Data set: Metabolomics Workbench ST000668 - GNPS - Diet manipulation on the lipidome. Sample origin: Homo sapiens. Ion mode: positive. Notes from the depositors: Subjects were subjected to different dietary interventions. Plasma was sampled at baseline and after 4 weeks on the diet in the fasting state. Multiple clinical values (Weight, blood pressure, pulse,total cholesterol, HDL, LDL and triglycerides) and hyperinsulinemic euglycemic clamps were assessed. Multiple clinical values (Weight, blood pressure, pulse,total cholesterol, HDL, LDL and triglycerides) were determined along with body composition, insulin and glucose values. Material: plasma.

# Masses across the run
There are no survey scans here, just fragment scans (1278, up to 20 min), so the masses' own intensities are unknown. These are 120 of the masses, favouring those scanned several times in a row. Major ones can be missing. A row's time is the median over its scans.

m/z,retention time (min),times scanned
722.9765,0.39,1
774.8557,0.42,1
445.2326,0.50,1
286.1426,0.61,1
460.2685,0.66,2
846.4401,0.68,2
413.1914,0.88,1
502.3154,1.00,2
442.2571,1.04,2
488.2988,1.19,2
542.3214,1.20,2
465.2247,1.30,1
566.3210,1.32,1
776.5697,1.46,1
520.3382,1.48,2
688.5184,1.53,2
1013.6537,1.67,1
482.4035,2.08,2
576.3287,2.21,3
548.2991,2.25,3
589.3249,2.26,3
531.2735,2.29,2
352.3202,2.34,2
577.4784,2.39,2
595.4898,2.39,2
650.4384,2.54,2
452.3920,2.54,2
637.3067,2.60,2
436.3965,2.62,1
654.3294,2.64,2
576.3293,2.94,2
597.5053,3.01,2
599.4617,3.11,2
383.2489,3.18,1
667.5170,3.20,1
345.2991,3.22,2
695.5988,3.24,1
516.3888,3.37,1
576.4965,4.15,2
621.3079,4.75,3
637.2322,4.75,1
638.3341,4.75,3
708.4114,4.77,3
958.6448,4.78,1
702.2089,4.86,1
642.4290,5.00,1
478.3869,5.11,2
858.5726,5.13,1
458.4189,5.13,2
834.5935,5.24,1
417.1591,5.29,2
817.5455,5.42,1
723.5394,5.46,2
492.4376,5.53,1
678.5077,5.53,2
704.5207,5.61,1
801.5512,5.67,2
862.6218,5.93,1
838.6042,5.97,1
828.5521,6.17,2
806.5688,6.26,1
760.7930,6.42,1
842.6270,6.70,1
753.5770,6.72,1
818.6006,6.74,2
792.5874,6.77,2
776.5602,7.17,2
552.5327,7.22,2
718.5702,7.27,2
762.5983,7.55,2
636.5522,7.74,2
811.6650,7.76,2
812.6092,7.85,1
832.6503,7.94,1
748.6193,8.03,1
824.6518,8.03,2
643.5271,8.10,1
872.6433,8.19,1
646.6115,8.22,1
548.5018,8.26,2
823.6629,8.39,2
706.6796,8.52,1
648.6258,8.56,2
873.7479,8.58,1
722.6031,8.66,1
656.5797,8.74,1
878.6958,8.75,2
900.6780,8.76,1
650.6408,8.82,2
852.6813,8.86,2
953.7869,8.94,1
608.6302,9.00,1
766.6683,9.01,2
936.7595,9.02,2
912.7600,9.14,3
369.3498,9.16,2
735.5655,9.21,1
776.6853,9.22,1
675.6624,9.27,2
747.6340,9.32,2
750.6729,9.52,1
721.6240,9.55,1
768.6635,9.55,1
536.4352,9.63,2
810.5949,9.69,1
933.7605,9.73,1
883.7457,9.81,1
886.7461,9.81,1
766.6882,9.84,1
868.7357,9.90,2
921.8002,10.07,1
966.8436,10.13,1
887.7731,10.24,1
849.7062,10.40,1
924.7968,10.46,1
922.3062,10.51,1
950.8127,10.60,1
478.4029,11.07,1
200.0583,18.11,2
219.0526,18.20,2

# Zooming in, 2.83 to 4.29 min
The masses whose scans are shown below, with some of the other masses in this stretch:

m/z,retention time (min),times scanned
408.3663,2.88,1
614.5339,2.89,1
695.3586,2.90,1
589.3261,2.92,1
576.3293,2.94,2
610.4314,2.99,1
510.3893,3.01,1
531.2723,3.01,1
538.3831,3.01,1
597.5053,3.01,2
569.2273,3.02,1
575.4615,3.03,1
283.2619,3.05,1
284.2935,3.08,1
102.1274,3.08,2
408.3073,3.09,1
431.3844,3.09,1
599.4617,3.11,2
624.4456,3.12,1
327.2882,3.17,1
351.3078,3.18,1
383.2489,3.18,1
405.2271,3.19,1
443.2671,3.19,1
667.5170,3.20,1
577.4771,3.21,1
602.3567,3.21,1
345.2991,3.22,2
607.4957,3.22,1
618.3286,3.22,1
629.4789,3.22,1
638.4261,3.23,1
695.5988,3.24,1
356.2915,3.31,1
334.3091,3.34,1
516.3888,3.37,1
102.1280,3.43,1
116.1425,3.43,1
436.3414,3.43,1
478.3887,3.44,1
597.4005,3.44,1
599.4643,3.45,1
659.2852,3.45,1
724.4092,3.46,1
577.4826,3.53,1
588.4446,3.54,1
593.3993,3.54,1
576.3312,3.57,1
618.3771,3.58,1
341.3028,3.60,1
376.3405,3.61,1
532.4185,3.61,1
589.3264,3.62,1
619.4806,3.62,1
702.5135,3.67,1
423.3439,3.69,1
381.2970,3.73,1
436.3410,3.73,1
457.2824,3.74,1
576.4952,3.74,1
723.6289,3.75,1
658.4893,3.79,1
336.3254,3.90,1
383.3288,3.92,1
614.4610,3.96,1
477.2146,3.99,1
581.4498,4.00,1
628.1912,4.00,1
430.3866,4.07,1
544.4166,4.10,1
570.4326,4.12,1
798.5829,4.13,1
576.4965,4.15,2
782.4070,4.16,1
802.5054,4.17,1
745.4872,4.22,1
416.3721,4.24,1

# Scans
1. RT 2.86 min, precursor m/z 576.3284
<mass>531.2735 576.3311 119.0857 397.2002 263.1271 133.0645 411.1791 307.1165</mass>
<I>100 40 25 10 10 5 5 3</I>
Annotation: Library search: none. Formula candidates: C28H51NO9P+, score 0.33; C35H46NO6+, score 0.12. Mass differences fit C2H7N to 531.2735. Low-mass fragments fit 119.0857 C9H11+.

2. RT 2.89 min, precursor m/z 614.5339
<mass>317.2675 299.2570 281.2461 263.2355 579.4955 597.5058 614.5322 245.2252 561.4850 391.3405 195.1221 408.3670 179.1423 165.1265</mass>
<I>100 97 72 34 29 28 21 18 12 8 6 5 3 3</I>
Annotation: The ion is C36H72NO6+. Estimated probability 0.95.
Annotated peaks: 614.5322: C36H72NO6+ precursor; 597.5058: C36H69O6+; 579.4955: C36H67O5+; 561.4850: C36H65O4+; 391.3405: C22H47O5+; 317.2675: C18H37O4+; 299.2570: C18H35O3+; 281.2461: C18H33O2+; 263.2355: C18H31O+; 245.2252: C18H29+; 195.1221: C8H19O5+

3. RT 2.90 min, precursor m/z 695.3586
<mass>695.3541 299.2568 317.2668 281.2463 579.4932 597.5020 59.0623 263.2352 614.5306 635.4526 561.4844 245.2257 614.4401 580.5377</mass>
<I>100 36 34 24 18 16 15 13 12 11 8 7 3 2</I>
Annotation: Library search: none. Formula candidates: C36H55O13+, score 0.09.

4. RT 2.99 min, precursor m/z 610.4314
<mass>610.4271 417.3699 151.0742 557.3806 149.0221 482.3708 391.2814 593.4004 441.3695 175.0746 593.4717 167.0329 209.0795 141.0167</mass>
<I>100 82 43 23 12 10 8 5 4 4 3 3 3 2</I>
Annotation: Likely formula C34H56O8 ([M+NH4]+, ion C34H60NO8+). Estimated probability 0.98. Likely class: Prenol lipids.
Annotated peaks: 610.4271: C34H60NO8+ precursor; 593.4004: C34H57O8+; 557.3806: C34H53O6+; 482.3708: C32H50O3+•; 441.3695: C30H49O2+; 417.3699: C28H49O2+; 391.2814: C24H39O4+; 175.0746: C11H11O2+; 151.0742: C9H11O2+; 149.0221: C8H5O3+
Structure candidates for C34H56O8 [M+NH4]+, most likely first: Cc1c(OC2OC(C(=O)O)C(O)C(O)C2O)cc2c(c1C)OC(C)(CCCC(C)CCCC(C)CCCC(C)C)CC2 (in silico) (0.19); other (0.81)

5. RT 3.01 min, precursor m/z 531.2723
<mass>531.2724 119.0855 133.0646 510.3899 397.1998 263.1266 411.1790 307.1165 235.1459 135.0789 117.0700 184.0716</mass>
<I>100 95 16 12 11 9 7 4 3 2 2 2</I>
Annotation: Tentative composition C33H39O6+. This ion alone may not settle the call. Estimated probability 0.66.
Annotated peaks: 531.2724: C33H39O6+ precursor; 411.1790: C24H27O6+; 397.1998: C24H29O5+; 307.1165: C16H19O6+; 263.1266: C15H19O4+; 133.0646: C9H9O+; 119.0855: C9H11+

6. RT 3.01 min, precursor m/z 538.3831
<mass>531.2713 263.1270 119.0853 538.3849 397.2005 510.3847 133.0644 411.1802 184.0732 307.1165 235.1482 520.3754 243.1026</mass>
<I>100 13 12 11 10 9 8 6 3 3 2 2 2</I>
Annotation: The ion is C27H57NO7P+. Much of the strong signal is not assigned to this ion.

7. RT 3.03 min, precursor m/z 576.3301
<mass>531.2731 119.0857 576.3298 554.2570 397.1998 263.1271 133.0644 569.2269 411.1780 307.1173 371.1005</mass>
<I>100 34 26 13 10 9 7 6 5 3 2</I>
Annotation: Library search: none. Formula candidates: C35H46NO6+, score 0.16. Mass differences fit C2H7N to 531.2731. Low-mass fragments fit 119.0857 C9H11+.

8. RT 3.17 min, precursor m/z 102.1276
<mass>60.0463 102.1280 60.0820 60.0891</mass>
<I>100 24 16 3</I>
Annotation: Tentative composition C6H16N+. Much of the strong signal is not assigned to this ion.

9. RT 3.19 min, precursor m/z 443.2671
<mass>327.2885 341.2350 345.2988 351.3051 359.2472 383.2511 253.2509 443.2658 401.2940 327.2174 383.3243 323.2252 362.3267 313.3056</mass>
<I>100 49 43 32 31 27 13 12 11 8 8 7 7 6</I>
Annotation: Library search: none. Formula candidates: C20H45O6P2+, score 0.15.

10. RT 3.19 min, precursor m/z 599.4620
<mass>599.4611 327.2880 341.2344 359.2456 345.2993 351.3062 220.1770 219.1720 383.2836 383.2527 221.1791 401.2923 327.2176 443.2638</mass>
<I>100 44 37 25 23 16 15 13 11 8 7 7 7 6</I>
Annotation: Tentative composition C36H64NaO5+. This ion alone may not settle the call.

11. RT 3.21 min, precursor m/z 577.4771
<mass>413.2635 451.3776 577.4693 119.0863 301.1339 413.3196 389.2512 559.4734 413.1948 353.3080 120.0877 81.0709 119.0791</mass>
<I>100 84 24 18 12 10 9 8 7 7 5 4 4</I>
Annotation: Tentative composition C36H65O5+. A better scan would help confirm this.

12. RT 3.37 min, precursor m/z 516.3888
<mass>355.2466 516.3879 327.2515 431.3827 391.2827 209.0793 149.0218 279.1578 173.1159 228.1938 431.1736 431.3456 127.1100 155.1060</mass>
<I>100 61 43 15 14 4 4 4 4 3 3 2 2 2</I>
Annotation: Tentative composition C28H54NO7+.
Annotated peaks: 516.3879: C28H54NO7+ precursor; 355.2466: C20H35O5+; 327.2515: C19H35O4+

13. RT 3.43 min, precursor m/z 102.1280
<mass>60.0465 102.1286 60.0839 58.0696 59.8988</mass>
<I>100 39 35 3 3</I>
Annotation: Tentative composition C6H16N+. Much of the strong signal is not assigned to this ion.

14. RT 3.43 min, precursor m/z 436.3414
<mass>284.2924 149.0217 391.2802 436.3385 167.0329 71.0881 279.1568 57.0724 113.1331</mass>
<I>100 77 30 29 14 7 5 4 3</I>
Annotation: Tentative composition C26H46NO4+. A better scan would help confirm this. Estimated probability 0.81.
Annotated peaks: 436.3385: C26H46NO4+ precursor; 284.2924: C18H38NO+; 279.1568: C16H23O4+; 167.0329: C8H7O4+

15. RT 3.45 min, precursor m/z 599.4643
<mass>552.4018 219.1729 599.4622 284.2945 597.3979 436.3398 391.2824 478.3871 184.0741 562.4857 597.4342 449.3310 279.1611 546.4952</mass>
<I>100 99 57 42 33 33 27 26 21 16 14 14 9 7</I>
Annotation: Tentative composition C36H64NaO5+. This ion alone may not settle the call. Much of the strong signal is not assigned to this ion.

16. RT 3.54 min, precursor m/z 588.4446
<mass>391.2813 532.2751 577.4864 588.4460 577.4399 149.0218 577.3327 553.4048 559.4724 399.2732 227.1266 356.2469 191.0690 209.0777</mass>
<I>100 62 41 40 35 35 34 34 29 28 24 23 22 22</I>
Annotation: Tentative composition C32H62NO8+. The call may need more than this one scan. Much of the strong signal is not assigned to this ion.

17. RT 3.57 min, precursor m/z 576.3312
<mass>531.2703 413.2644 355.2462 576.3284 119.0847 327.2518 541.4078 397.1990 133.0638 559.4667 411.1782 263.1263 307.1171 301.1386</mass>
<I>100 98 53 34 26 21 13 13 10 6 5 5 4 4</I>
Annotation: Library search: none. Formula candidates: C28H51NO9P+, score 0.09. Low-mass fragments fit 119.0847 C9H11+.

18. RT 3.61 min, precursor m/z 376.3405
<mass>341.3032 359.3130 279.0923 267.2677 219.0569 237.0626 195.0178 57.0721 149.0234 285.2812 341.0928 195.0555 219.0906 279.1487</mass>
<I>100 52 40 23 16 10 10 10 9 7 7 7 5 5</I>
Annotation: Tentative composition C21H46NO4+. This ion alone may not settle the call. Estimated probability 0.76.
Annotated peaks: 359.3130: C21H43O4+; 341.3032: C21H41O3+; 267.2677: C18H35O+

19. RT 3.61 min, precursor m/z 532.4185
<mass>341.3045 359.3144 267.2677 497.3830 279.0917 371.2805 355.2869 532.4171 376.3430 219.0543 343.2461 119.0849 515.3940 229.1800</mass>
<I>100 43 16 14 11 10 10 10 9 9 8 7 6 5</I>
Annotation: Tentative composition C29H58NO7+. Estimated probability 0.50.
Annotated peaks: 532.4171: C29H58NO7+ precursor; 515.3940: C29H55O7+; 497.3830: C29H53O6+; 376.3430: C21H46NO4+; 371.2805: C21H39O5+; 359.3144: C21H43O4+; 343.2461: C19H35O5+; 341.3045: C21H41O3+; 267.2677: C18H35O+; 229.1800: C13H25O3+; 119.0849: C9H11+
Structure candidates for C29H54O7 [M+NH4]+, most likely first: CCCCCCCC(=O)OCC(CO)(COC(=O)CCCCCCC)COC(=O)CCCCCCC (0.09); other (0.91)

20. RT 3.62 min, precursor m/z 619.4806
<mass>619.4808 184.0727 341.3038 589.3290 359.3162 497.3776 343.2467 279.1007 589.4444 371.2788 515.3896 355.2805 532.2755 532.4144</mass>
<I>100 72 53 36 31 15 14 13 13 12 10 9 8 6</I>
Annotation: Lipid: SM 28:1;O2 (C33H67N2O6P, [M+H]+).
Annotated peaks: 619.4808: C33H68N2O6P+ precursor; 341.3038: C21H41O3+; 184.0727: C5H15NO4P+

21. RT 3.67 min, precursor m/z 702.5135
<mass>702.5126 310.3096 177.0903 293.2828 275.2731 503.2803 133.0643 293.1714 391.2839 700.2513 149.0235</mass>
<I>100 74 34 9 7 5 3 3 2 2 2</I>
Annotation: Soblidotin, CCC(C)C(C(CC(=O)N1CCCC1C(OC)C(C)C(=O)NCCc1ccccc1)OC)N(C)C(=O)C(NC(=O)C(C(C)C)N(C)C)C(C)C or a close isomer (C39H67N5O6, [M+H]+). Estimated probability 0.99.
Annotated peaks: 702.5126: C39H68N5O6+ precursor; 310.3096: C20H40NO+; 293.2828: C20H37O+; 275.2731: C20H35+; 177.0903: C11H13O2+; 133.0643: C9H9O+
Structure candidates for C39H67N5O6 [M+H]+, most likely first: Soblidotin, CCC(C)C(C(CC(=O)N1CCCC1C(OC)C(C)C(=O)NCCc1ccccc1)OC)N(C)C(=O)C(NC(=O)C(C(C)C)N(C)C)C(C)C (0.23); other (0.77)

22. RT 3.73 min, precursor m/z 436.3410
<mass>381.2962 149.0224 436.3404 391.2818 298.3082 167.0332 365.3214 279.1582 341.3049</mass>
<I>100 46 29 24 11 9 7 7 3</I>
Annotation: Likely formula C26H42O4 ([M+NH4]+, ion C26H46NO4+). Estimated probability 0.87. Likely class: Benzene and substituted derivatives. A better scan would help confirm this.
Annotated peaks: 436.3404: C26H46NO4+ precursor; 391.2818: C24H39O4+; 381.2962: C23H41O4+; 298.3082: C19H40NO+; 279.1582: C16H23O4+; 167.0332: C8H7O4+; 149.0224: C8H5O3+

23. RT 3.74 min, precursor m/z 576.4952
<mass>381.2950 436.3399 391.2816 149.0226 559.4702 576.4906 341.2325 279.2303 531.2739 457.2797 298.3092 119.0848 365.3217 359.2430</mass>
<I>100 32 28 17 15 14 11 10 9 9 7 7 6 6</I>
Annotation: Tentative composition C36H66NO4+. Much of the strong signal is not assigned to this ion.

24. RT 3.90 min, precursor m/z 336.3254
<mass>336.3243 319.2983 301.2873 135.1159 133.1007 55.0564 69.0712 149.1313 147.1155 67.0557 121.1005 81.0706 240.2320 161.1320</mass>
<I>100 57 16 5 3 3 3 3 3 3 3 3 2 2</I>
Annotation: Tentative composition C22H42NO+. Estimated probability 0.86.
Annotated peaks: 336.3243: C22H42NO+ precursor; 319.2983: C22H39O+; 301.2873: C22H37+; 240.2320: C15H30NO+; 161.1320: C12H17+; 149.1313: C11H17+; 147.1155: C11H15+; 135.1159: C10H15+; 133.1007: C10H13+; 121.1005: C9H13+; 81.0706: C6H9+

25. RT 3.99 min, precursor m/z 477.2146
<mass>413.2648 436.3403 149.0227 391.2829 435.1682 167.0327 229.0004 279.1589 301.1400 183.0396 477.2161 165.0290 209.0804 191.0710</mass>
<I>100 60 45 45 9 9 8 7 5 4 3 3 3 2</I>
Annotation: Tentative composition C22H39O7P2+. A better scan would help confirm this. Much of the strong signal is not assigned to this ion.

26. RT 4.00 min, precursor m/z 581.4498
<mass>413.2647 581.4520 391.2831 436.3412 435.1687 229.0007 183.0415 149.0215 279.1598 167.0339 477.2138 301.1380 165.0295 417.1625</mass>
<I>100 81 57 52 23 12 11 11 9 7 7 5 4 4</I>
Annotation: Tentative composition C36H62NaO4+. This ion alone may not settle the call. Estimated probability 0.74.
Annotated peaks: 581.4520: C36H62NaO4+ precursor; 413.2647: C24H38NaO4+; 279.1598: C16H23O4+; 183.0415: C10H8NaO2+; 167.0339: C8H7O4+; 149.0215: C6H6NaO3+

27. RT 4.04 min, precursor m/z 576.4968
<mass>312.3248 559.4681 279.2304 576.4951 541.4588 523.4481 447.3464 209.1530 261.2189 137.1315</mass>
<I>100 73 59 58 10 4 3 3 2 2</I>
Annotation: The ion is C36H66NO4+. Estimated probability 1.00.
Annotated peaks: 576.4951: C36H66NO4+ precursor; 559.4681: C36H63O4+; 541.4588: C36H61O3+; 523.4481: C36H59O2+; 312.3248: C20H42NO+; 279.2304: C18H31O2+

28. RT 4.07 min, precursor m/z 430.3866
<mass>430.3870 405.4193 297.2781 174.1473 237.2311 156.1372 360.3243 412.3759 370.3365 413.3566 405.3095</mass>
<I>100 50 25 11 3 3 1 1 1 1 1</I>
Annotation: Likely formula C25H51NO4 ([M+H]+, ion C25H52NO4+).

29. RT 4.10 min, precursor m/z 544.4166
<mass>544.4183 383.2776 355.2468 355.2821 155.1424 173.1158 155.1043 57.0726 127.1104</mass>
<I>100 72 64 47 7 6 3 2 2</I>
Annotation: Tentative composition C30H58NO7+.
Annotated peaks: 544.4183: C30H58NO7+ precursor; 383.2776: C22H39O5+; 355.2821: C21H39O4+; 355.2468: C20H35O5+; 173.1158: C9H17O3+; 155.1424: C10H19O+

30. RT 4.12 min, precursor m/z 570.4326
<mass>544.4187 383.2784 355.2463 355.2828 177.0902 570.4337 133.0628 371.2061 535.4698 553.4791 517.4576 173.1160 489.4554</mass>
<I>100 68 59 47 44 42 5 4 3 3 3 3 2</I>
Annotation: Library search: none. Formula candidates: C32H60NO7+, score 0.35.

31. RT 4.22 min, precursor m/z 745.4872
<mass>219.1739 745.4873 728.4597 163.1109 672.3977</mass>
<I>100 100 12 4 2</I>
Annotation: [M+NH4]+ of C44H61N3O6; best candidate, uncertain: CC(C)(C)c1cc(Cn2c(=O)n(Cc3cc(C(C)(C)C)c(O)c(C(C)(C)C)c3)c(=O)n(Cc3cc(C(C)(C)C)c(O)c(C(C)(C)C)c3)c2=O)ccc1O. Estimated probability 0.67. Likely class: Benzene and substituted derivatives.
Annotated peaks: 745.4873: C44H65N4O6+ precursor; 728.4597: C44H62N3O6+; 219.1739: C15H23O+
Structure candidates for C44H61N3O6 [M+NH4]+, most likely first: CC(C)(C)c1cc(Cn2c(=O)n(Cc3cc(C(C)(C)C)c(O)c(C(C)(C)C)c3)c(=O)n(Cc3cc(C(C)(C)C)c(O)c(C(C)(C)C)c3)c2=O)ccc1O (0.67); other (0.33)

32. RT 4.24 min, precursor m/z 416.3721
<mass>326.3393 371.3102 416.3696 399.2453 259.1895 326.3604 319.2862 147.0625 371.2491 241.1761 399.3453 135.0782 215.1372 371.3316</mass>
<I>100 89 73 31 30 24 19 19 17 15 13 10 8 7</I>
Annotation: Tentative composition C24H50NO4+.

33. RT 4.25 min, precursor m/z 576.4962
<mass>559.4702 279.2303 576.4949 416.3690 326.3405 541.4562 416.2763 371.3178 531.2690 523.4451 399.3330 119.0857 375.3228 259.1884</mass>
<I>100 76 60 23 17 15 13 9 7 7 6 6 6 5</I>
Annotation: Likely formula C36H62O4 ([M+NH4]+, ion C36H66NO4+). Estimated probability 0.93.
Annotated peaks: 576.4949: C36H66NO4+ precursor; 559.4702: C36H63O4+; 541.4562: C36H61O3+; 375.3228: C25H43O2+; 326.3405: C21H44NO+; 279.2303: C18H31O2+; 259.1884: C14H27O4+; 119.0857: C9H11+

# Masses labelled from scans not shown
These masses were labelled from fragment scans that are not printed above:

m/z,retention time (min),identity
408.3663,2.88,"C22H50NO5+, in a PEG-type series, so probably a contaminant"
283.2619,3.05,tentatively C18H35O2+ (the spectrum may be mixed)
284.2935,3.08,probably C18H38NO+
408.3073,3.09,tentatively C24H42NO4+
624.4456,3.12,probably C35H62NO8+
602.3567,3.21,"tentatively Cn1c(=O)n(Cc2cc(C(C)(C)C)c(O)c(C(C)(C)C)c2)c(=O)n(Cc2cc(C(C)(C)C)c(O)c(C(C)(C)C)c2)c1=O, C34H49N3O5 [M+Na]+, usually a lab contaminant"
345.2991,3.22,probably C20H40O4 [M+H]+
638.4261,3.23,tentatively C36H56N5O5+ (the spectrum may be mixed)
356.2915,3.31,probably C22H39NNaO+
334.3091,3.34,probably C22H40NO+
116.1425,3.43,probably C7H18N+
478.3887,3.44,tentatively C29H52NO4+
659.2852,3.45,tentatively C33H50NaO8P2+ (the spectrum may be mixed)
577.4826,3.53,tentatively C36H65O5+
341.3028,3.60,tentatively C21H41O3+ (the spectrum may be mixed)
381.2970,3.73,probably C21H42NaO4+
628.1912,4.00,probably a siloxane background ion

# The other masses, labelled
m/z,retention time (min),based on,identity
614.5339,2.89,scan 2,C36H72NO6+
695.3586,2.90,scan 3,no label
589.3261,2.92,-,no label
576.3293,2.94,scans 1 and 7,no label
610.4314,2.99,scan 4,probably C34H56O8 [M+NH4]+
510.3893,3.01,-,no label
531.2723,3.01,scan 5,tentatively C33H39O6+
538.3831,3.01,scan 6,probably C27H57NO7P+ (the spectrum may be mixed)
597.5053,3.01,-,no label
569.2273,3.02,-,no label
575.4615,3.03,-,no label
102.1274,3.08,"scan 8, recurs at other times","tentatively C6H16N+ (the spectrum may be mixed) (perhaps background, or a peak's tail)"
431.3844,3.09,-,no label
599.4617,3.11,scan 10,tentatively C36H64NaO5+
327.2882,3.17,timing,probably [M+H-H2O]+ of the molecule that gives 345.2991 (C20H40O4)
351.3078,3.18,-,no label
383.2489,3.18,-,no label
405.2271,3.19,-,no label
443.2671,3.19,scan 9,no label
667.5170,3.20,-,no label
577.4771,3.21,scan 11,tentatively C36H65O5+
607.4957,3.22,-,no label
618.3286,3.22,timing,"probably [M+K]+ of the molecule that gives 602.3567 (C34H49N3O5), usually a lab contaminant"
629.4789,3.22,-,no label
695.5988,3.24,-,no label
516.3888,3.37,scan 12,tentatively C28H54NO7+
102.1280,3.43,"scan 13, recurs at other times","tentatively C6H16N+ (the spectrum may be mixed) (perhaps background, or a peak's tail)"
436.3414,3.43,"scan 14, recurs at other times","tentatively C26H46NO4+ (perhaps background, or a peak's tail)"
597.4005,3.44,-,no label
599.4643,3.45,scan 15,tentatively C36H64NaO5+ (the spectrum may be mixed)
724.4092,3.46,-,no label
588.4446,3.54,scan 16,tentatively C32H62NO8+ (the spectrum may be mixed)
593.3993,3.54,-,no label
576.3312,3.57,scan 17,no label
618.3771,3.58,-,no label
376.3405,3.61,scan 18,tentatively C21H46NO4+
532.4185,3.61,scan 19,tentatively C29H58NO7+
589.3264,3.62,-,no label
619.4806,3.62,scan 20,"SM 28:1;O2, C33H67N2O6P [M+H]+"
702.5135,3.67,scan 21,"Soblidotin or an isomer, C39H67N5O6 [M+H]+"
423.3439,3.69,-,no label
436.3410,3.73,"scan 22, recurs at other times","probably C26H42O4 [M+NH4]+ (perhaps background, or a peak's tail)"
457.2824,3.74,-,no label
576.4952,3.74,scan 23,tentatively C36H66NO4+ (the spectrum may be mixed)
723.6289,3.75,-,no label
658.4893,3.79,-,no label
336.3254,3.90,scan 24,tentatively C22H42NO+
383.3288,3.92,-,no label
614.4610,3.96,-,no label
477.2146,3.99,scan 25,tentatively C22H39O7P2+ (the spectrum may be mixed)
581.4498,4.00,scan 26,tentatively C36H62NaO4+
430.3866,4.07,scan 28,probably C25H51NO4 [M+H]+
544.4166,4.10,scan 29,tentatively C30H58NO7+
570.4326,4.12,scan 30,no label
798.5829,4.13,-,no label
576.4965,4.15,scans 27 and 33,probably C36H62O4 [M+NH4]+
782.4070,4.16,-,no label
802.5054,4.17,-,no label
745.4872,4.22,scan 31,"tentatively CC(C)(C)c1cc(Cn2c(=O)n(Cc3cc(C(C)(C)C)c(O)c(C(C)(C)C)c3)c(=O)n(Cc3cc(C(C)(C)C)c(O)c(C(C)(C)C)c3)c2=O)ccc1O, C44H61N3O6 [M+NH4]+, usually a lab contaminant"
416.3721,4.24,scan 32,tentatively C24H50NO4+

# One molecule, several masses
- At 3.21 min, 2 masses probably come from one molecule, tentatively Cn1c(=O)n(Cc2cc(C(C)(C)C)c(O)c(C(C)(C)C)c2)c(=O)n(Cc2cc(C(C)(C)C)c(O)c(C(C)(C)C)c2)c1=O (C34H49N3O5), usually a lab contaminant: 602.3567 [M+Na]+ and 618.3286 [M+K]+.
- At 3.22 min, 2 masses probably come from one molecule, C20H40O4: 345.2991 [M+H]+ and 327.2882 [M+H-H2O]+.